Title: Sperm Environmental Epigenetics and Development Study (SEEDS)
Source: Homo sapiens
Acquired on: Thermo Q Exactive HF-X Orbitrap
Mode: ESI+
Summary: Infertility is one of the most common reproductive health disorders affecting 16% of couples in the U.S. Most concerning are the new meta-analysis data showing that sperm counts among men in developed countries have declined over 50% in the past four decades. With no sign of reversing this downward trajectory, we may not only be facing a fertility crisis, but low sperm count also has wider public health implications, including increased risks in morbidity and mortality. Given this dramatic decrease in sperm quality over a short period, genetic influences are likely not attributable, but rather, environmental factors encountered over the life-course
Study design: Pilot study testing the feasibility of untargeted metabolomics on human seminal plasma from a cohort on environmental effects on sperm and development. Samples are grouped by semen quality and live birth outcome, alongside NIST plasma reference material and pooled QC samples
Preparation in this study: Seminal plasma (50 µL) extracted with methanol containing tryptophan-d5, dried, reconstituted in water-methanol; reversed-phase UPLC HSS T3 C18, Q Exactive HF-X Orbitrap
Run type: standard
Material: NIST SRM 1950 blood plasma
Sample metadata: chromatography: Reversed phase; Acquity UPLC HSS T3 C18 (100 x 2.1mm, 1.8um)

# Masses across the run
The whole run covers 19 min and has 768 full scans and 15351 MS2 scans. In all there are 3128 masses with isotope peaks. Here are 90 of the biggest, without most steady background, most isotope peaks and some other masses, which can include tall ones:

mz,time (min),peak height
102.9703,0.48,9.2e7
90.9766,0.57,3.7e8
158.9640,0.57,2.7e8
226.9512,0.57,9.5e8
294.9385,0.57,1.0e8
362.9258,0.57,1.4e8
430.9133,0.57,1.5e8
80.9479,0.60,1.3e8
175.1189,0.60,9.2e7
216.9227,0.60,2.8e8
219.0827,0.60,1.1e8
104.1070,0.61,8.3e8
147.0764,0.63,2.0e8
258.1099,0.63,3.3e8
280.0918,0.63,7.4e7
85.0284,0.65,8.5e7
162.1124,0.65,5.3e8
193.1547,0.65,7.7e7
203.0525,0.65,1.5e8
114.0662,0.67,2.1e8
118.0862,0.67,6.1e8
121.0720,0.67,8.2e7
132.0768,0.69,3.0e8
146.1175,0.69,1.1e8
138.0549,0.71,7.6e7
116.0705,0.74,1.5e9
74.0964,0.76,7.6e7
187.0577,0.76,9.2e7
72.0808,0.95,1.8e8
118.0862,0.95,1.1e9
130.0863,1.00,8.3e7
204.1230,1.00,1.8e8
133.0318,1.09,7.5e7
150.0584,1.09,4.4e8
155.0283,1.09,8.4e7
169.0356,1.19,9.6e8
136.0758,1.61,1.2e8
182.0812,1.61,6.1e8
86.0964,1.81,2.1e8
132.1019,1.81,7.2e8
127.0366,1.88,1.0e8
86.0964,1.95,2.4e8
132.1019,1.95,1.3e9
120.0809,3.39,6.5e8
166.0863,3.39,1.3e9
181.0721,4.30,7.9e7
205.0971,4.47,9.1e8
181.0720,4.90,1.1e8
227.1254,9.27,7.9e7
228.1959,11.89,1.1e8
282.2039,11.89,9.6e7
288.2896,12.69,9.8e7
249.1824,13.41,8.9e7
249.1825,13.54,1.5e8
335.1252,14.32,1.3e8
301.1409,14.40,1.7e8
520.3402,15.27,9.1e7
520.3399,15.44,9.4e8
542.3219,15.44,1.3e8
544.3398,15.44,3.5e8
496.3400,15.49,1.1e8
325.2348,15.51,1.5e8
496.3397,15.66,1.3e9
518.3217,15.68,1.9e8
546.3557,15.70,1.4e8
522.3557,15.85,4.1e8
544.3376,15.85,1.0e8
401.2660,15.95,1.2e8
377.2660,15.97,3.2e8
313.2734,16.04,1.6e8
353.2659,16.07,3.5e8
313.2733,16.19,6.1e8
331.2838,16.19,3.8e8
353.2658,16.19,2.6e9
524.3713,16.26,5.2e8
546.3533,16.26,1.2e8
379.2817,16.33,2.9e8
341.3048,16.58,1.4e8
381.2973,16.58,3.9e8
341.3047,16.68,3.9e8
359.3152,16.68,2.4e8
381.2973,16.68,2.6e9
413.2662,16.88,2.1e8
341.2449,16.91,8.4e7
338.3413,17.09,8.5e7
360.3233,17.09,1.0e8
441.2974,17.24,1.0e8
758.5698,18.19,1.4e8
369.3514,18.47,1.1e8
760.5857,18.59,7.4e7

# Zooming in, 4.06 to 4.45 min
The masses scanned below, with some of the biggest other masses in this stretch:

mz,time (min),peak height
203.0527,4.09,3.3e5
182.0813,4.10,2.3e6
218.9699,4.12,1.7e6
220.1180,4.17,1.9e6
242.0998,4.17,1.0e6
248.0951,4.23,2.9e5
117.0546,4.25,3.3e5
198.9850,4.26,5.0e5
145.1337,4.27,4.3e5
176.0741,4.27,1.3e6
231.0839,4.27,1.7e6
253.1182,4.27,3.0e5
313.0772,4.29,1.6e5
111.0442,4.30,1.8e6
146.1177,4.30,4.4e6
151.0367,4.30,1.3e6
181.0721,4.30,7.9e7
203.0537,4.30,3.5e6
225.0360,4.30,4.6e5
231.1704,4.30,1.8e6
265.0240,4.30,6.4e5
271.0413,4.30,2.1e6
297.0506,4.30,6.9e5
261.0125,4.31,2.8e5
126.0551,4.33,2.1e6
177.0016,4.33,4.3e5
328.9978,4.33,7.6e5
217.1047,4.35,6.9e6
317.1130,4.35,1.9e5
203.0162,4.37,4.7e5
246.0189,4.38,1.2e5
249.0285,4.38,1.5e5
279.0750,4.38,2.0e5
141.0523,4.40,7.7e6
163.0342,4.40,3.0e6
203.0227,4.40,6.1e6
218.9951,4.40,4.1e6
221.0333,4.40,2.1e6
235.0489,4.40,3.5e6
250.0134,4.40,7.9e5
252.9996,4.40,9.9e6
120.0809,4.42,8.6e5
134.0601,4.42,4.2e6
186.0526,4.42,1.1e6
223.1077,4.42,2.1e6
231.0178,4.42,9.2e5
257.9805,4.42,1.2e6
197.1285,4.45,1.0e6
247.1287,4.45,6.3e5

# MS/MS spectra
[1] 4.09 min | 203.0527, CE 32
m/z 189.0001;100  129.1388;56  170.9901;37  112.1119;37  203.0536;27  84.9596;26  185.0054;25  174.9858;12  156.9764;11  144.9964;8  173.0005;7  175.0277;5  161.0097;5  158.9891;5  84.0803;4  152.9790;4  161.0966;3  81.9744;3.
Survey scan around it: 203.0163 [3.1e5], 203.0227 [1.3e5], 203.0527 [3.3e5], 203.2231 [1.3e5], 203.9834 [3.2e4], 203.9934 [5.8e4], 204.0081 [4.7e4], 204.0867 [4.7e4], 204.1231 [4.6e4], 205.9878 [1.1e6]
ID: Tentative composition C6H12NaO6+. The call may need more than this one scan. Some main peaks are unassigned, so the spectrum may be mixed. The spectrum may be mixed.

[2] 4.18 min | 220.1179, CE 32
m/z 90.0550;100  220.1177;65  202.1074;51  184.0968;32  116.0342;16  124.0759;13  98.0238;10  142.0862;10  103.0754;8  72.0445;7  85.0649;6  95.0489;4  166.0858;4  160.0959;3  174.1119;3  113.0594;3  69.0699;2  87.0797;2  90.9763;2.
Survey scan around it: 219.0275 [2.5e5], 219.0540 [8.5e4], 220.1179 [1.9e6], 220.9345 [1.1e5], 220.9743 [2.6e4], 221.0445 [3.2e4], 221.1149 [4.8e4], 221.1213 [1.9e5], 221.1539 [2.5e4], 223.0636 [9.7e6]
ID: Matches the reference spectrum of pantothenic acid. Formula C9H17NO5, ion [M+H]+, structure CC(C)(CO)C(O)C(=O)NCCC(=O)O. Compound class: Organic oxygen compounds > Organooxygen compounds.
Assigned peaks: 69.0699 C5H9+ loss of C4H9NO5; 72.0445 C3H6NO+ loss of C6H12O4; 85.0649 C5H9O+ loss of C4H9NO4; 87.0797 C5H11O+ loss of C4H7NO4; 90.0550 C3H8NO2+ loss of C6H10O3; 95.0489 C6H7O+; 98.0238 C4H4NO2+; 103.0754 C5H11O2+ (piece *C(O)C(C)(C)CO); 113.0594 C6H9O2+ loss of C3H9NO3; 116.0342 C4H6NO3+ (piece *C(=O)NCCC(=O)O); 124.0759 C7H10NO+; 142.0862 C7H12NO2+ loss of C2H6O3; 166.0858 C9H12NO2+ loss of 3 H2O; 174.1119 C8H16NO3+ loss of CH2O2; 184.0968 C9H14NO3+ loss of 2 H2O; 202.1074 C9H16NO4+ loss of H2O; 220.1177 C9H18NO5+ (precursor)

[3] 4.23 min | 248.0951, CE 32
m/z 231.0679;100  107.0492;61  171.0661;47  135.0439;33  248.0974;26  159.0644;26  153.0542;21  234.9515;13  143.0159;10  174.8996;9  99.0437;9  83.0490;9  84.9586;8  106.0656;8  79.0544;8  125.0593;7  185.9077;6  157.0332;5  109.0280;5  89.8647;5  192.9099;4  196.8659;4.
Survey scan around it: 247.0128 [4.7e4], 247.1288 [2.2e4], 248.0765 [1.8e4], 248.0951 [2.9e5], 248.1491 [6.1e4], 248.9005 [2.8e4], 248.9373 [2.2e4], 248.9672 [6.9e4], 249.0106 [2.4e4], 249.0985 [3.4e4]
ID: The ion is C10H18NO4S+. Confidence 0.99.
Assigned peaks: 79.0544 C6H7+ loss of C4H11NO4S; 83.0490 C5H7O+ loss of C5H11NO3S; 99.0437 C5H7O2+ loss of C5H11NO2S; 107.0492 C7H7O+; 109.0280 C6H5O2+; 125.0593 C7H9O2+ loss of C3H9NO2S; 135.0439 C8H7O2+; 143.0159 C6H7O2S+ loss of C4H11NO2; 153.0542 C8H9O3+; 159.0644 C7H11O4+ loss of C3H7NS; 171.0661 C8H11O4+ loss of C2H7NS; 231.0679 C10H15O4S+ loss of NH3; 248.0974 C10H18NO4S+ (precursor)

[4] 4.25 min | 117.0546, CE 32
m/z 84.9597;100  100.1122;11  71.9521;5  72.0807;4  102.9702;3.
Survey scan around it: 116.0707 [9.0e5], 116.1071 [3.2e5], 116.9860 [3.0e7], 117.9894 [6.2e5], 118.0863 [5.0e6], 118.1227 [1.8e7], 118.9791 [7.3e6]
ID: Tentative composition C5H9O3+. Another ion of the same compound would help confirm this. Some main peaks are unassigned, so the spectrum may be mixed. The spectrum may be mixed.

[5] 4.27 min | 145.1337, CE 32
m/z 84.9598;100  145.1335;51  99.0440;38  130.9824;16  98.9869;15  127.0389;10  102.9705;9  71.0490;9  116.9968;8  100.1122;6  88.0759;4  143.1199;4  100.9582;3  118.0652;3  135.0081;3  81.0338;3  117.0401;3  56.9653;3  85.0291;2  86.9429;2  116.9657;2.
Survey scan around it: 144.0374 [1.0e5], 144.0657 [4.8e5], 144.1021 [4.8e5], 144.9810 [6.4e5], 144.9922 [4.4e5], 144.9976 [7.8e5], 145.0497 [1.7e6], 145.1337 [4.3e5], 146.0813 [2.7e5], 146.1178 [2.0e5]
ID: Tentative composition C7H17N2O+. Some main peaks are unassigned, so the spectrum may be mixed. The spectrum may be mixed.

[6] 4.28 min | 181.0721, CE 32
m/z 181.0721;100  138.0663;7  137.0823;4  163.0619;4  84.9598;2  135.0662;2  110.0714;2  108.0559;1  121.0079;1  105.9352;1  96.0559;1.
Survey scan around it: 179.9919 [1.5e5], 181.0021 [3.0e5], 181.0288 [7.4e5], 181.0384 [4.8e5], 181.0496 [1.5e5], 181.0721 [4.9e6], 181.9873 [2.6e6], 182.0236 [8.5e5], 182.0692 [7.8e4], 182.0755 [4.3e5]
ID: Putatively Theobromine (C7H8N4O2, [M+H]+): Cn1cnc2c1c(=O)[nH]c(=O)n2C. Compound class: Imidazopyrimidines.
Assigned peaks: 96.0559 C4H6N3+ loss of C3H3NO2; 108.0559 C5H6N3+ loss of C2H3NO2; 110.0714 C5H8N3+ loss of C2HNO2; 135.0662 C6H7N4+ loss of CH2O2; 137.0823 C6H9N4+ loss of CO2; 138.0663 C6H8N3O+ loss of HNCO; 163.0619 C7H7N4O+ loss of H2O; 181.0721 C7H9N4O2+ (precursor)

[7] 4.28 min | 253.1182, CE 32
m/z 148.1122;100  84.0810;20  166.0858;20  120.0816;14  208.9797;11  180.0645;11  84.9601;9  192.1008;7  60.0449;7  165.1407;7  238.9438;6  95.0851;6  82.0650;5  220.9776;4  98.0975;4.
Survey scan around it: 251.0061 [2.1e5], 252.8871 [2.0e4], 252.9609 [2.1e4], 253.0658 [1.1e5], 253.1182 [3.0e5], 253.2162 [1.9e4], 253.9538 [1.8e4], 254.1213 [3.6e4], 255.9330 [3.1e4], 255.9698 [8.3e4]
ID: The ion is C12H17N2O4+. Confidence 0.91.
Assigned peaks: 60.0449 C2H6NO+ loss of C10H11NO3; 82.0650 C5H8N+ loss of C7H9NO4; 84.0810 C5H10N+ loss of C7H7NO4; 95.0851 C7H11+ loss of C5H6N2O4; 98.0975 C6H12N+ loss of C6H5NO4; 120.0816 C8H10N+ loss of C4H7NO4; 148.1122 C10H14N+ loss of C2H3NO4; 166.0858 C9H12NO2+ loss of C3H5NO2

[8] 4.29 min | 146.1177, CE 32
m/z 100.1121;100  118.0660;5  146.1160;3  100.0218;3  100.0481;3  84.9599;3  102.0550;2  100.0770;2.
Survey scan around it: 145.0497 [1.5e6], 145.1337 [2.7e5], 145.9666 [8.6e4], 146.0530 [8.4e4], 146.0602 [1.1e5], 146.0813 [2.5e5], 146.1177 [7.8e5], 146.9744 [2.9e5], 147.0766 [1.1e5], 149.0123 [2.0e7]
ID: The ion is C7H16NO2+. Confidence 1.00. Class: Carboxylic acids and derivatives.
Assigned peaks: 100.1121 C6H14N+ loss of CH2O2; 146.1160 C7H16NO2+ (precursor)

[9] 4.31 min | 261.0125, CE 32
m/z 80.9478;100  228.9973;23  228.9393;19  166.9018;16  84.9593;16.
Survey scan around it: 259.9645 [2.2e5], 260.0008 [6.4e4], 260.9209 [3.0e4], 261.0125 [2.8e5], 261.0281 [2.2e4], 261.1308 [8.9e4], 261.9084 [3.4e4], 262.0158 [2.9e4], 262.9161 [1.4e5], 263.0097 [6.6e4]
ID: Likely inorganic or metal-containing ion. Confidence 0.65.

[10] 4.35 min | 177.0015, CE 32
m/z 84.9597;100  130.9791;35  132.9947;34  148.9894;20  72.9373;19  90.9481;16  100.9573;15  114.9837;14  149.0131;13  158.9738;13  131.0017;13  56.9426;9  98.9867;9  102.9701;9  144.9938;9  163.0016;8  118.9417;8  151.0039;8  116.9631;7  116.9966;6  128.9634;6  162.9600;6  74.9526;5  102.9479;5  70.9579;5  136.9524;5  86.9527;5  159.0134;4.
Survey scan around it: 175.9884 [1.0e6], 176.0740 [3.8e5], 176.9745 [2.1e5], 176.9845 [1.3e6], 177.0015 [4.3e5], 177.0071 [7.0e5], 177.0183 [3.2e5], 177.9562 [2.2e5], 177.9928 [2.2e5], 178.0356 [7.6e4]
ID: Likely inorganic or metal-containing ion. Confidence 0.65. The spectrum may be mixed.

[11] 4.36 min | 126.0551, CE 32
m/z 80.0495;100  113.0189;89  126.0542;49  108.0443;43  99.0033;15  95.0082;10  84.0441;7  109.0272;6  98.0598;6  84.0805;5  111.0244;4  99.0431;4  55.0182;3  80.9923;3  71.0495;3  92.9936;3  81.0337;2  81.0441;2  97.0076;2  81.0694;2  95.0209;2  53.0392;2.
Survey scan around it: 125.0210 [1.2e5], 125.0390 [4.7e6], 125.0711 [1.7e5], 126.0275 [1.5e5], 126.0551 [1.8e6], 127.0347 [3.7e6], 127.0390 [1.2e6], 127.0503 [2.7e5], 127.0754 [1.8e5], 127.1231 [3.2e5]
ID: The ion is C6H8NO2+. Confidence 1.00.
Assigned peaks: 80.0495 C5H6N+ loss of CH2O2; 84.0441 C4H6NO+ loss of C2H2O; 98.0598 C5H8NO+ loss of CO; 108.0443 C6H6NO+ loss of H2O; 126.0542 C6H8NO2+ (precursor)

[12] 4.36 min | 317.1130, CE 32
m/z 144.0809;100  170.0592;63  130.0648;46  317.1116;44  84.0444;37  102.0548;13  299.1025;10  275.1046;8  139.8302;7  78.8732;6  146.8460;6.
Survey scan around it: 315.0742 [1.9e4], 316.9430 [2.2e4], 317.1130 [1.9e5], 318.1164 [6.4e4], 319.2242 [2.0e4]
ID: The ion is C16H17N2O5+. Confidence 0.99. Class: Carboxylic acids and derivatives.
Candidates for C16H18N2O6 [M+H-H2O]+, with the chance of each: O=C(O)CCC(NC(=O)C(O)Cc1c[nH]c2ccccc12)C(=O)O (in silico): 0.16; O=C(O)CCC(NC(Cc1c[nH]c2ccccc12)C(=O)O)C(=O)O: 0.03; something else: 0.81
Assigned peaks: 84.0444 C4H6NO+; 102.0548 C4H8NO2+; 130.0648 C9H8N+ loss of C7H9NO5; 144.0809 C10H10N+ loss of C6H7NO5; 170.0592 C11H8NO+ loss of C5H9NO4; 299.1025 C16H15N2O4+ loss of H2O; 317.1116 C16H17N2O5+ (precursor)

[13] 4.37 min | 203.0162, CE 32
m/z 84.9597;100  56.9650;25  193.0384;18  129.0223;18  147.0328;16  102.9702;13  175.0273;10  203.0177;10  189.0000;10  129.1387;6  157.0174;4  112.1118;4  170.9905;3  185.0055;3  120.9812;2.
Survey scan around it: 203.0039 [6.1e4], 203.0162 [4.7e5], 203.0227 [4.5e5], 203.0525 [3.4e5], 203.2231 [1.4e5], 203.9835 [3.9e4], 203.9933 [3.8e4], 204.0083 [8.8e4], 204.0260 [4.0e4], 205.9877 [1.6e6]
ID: The ion is C5H8NaO7+. A better scan would help confirm this. Some main peaks are unassigned, so the spectrum may be mixed. The spectrum may be mixed.

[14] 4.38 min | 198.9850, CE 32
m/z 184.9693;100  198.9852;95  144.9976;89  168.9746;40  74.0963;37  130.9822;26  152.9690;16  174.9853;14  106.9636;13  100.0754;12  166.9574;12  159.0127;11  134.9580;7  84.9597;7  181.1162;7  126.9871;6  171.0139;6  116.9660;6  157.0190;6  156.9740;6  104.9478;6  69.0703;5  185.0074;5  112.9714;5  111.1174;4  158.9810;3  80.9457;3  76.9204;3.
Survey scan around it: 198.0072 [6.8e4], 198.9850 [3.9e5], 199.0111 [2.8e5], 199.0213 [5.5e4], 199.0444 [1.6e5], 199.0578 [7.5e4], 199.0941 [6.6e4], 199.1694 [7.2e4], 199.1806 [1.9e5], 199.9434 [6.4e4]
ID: Likely inorganic or metal-containing ion. Confidence 0.80. The spectrum may be mixed.

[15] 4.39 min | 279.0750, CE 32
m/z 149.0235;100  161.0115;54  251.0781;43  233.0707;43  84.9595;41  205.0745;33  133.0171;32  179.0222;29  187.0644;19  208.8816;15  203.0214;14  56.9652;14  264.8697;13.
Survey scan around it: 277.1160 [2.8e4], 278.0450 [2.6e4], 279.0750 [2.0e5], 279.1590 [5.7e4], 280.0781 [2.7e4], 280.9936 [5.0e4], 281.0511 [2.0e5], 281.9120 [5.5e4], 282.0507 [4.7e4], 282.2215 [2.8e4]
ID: Mass differences fit CH2O2 to 233.0707, C2H2O3 to 205.0745, C6H10O4 to 133.0171.

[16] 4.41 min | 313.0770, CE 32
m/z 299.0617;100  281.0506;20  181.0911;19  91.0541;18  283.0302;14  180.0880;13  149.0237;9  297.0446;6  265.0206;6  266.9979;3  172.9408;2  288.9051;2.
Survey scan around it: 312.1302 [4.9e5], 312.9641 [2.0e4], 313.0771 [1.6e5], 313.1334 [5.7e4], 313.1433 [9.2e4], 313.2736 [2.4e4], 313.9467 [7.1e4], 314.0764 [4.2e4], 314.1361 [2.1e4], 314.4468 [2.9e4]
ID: Fragments with one fitting formula: 91.0541 C7H7+. Possible markers: 91.0541 (benzyl or tropylium). The spectrum may be mixed.

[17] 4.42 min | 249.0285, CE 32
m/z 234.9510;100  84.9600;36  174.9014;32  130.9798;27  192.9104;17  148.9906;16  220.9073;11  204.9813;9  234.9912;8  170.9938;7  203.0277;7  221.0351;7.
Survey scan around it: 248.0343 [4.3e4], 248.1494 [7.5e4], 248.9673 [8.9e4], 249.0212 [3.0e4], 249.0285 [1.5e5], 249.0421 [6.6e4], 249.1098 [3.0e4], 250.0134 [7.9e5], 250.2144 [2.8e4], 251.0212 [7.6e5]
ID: Likely inorganic or metal-containing ion. Confidence 0.80. The spectrum may be mixed.

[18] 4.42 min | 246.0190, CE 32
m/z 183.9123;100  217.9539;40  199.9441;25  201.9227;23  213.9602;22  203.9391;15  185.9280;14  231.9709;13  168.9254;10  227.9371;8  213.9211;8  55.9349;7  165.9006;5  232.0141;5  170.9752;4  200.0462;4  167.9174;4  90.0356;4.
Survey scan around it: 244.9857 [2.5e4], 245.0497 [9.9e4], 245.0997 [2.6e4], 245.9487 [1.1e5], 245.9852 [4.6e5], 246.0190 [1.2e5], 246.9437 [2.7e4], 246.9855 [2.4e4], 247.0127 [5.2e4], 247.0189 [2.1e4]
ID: Likely inorganic or metal-containing ion. Confidence 0.80. The spectrum may be mixed.

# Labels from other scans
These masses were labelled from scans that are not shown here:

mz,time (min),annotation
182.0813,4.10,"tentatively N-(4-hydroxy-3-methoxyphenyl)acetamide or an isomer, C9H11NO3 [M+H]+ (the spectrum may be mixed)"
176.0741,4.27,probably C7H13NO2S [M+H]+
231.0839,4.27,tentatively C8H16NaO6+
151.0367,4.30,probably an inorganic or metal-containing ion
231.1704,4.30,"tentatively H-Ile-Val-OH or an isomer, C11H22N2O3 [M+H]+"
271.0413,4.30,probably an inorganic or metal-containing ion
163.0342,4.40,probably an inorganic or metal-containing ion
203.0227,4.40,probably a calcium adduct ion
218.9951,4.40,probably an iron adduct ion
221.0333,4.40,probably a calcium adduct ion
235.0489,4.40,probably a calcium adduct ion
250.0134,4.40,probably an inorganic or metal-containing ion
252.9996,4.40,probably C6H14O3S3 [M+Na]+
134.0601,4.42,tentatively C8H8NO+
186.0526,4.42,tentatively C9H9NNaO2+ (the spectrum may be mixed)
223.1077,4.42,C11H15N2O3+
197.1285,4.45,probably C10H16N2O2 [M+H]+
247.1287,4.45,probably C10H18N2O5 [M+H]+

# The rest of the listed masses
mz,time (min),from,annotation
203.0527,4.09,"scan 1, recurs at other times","tentatively C6H12NaO6+ (the spectrum may be mixed) (perhaps background, or a peak's tail)"
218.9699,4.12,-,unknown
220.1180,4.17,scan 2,"putatively pantothenic acid, C9H17NO5 [M+H]+"
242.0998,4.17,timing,probably [M+Na]+ of the molecule that gives 220.1180 (putatively pantothenic acid)
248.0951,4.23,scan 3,C10H18NO4S+
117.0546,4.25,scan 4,tentatively C5H9O3+ (the spectrum may be mixed)
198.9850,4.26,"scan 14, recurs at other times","probably an inorganic or metal-containing ion (perhaps background, or a peak's tail)"
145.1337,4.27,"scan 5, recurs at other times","tentatively C7H17N2O+ (the spectrum may be mixed) (perhaps background, or a peak's tail)"
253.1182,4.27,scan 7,C12H17N2O4+
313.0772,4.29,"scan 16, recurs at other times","unknown (perhaps background, or a peak's tail)"
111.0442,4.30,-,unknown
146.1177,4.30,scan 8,C7H16NO2+
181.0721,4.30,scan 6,"putatively Theobromine, C7H8N4O2 [M+H]+"
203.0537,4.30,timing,probably [M+Na]+ of the molecule that gives 181.0721 (putatively Theobromine)
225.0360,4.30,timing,probably [M+2Na-H]+ of the molecule that gives 181.0721 (putatively Theobromine)
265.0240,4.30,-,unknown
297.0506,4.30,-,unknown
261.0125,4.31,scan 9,probably an inorganic or metal-containing ion
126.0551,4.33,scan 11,C6H8NO2+
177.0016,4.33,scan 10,probably an inorganic or metal-containing ion
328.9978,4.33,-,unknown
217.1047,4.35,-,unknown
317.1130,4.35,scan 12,C16H17N2O5+
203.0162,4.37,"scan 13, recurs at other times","probably C5H8NaO7+ (the spectrum may be mixed) (perhaps background, or a peak's tail)"
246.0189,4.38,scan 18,probably an inorganic or metal-containing ion
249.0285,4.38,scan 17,probably an inorganic or metal-containing ion
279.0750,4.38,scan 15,unknown
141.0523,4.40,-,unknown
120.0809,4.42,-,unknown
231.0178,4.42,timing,probably [M+H]+ of the molecule that gives 252.9996 (C6H14O3S3)
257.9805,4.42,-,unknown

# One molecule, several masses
- At 4.17 min, 2 masses probably come from one molecule, putatively pantothenic acid (C9H17NO5): 220.1180 [M+H]+ and 242.0998 [M+Na]+.
- At 4.30 min, 3 masses probably come from one molecule, putatively Theobromine (C7H8N4O2): 181.0721 [M+H]+, 203.0537 [M+Na]+ and 225.0360 [M+2Na-H]+.
- At 4.40 min, 2 masses probably come from one molecule, C6H14O3S3: 252.9996 [M+Na]+ and 231.0178 [M+H]+.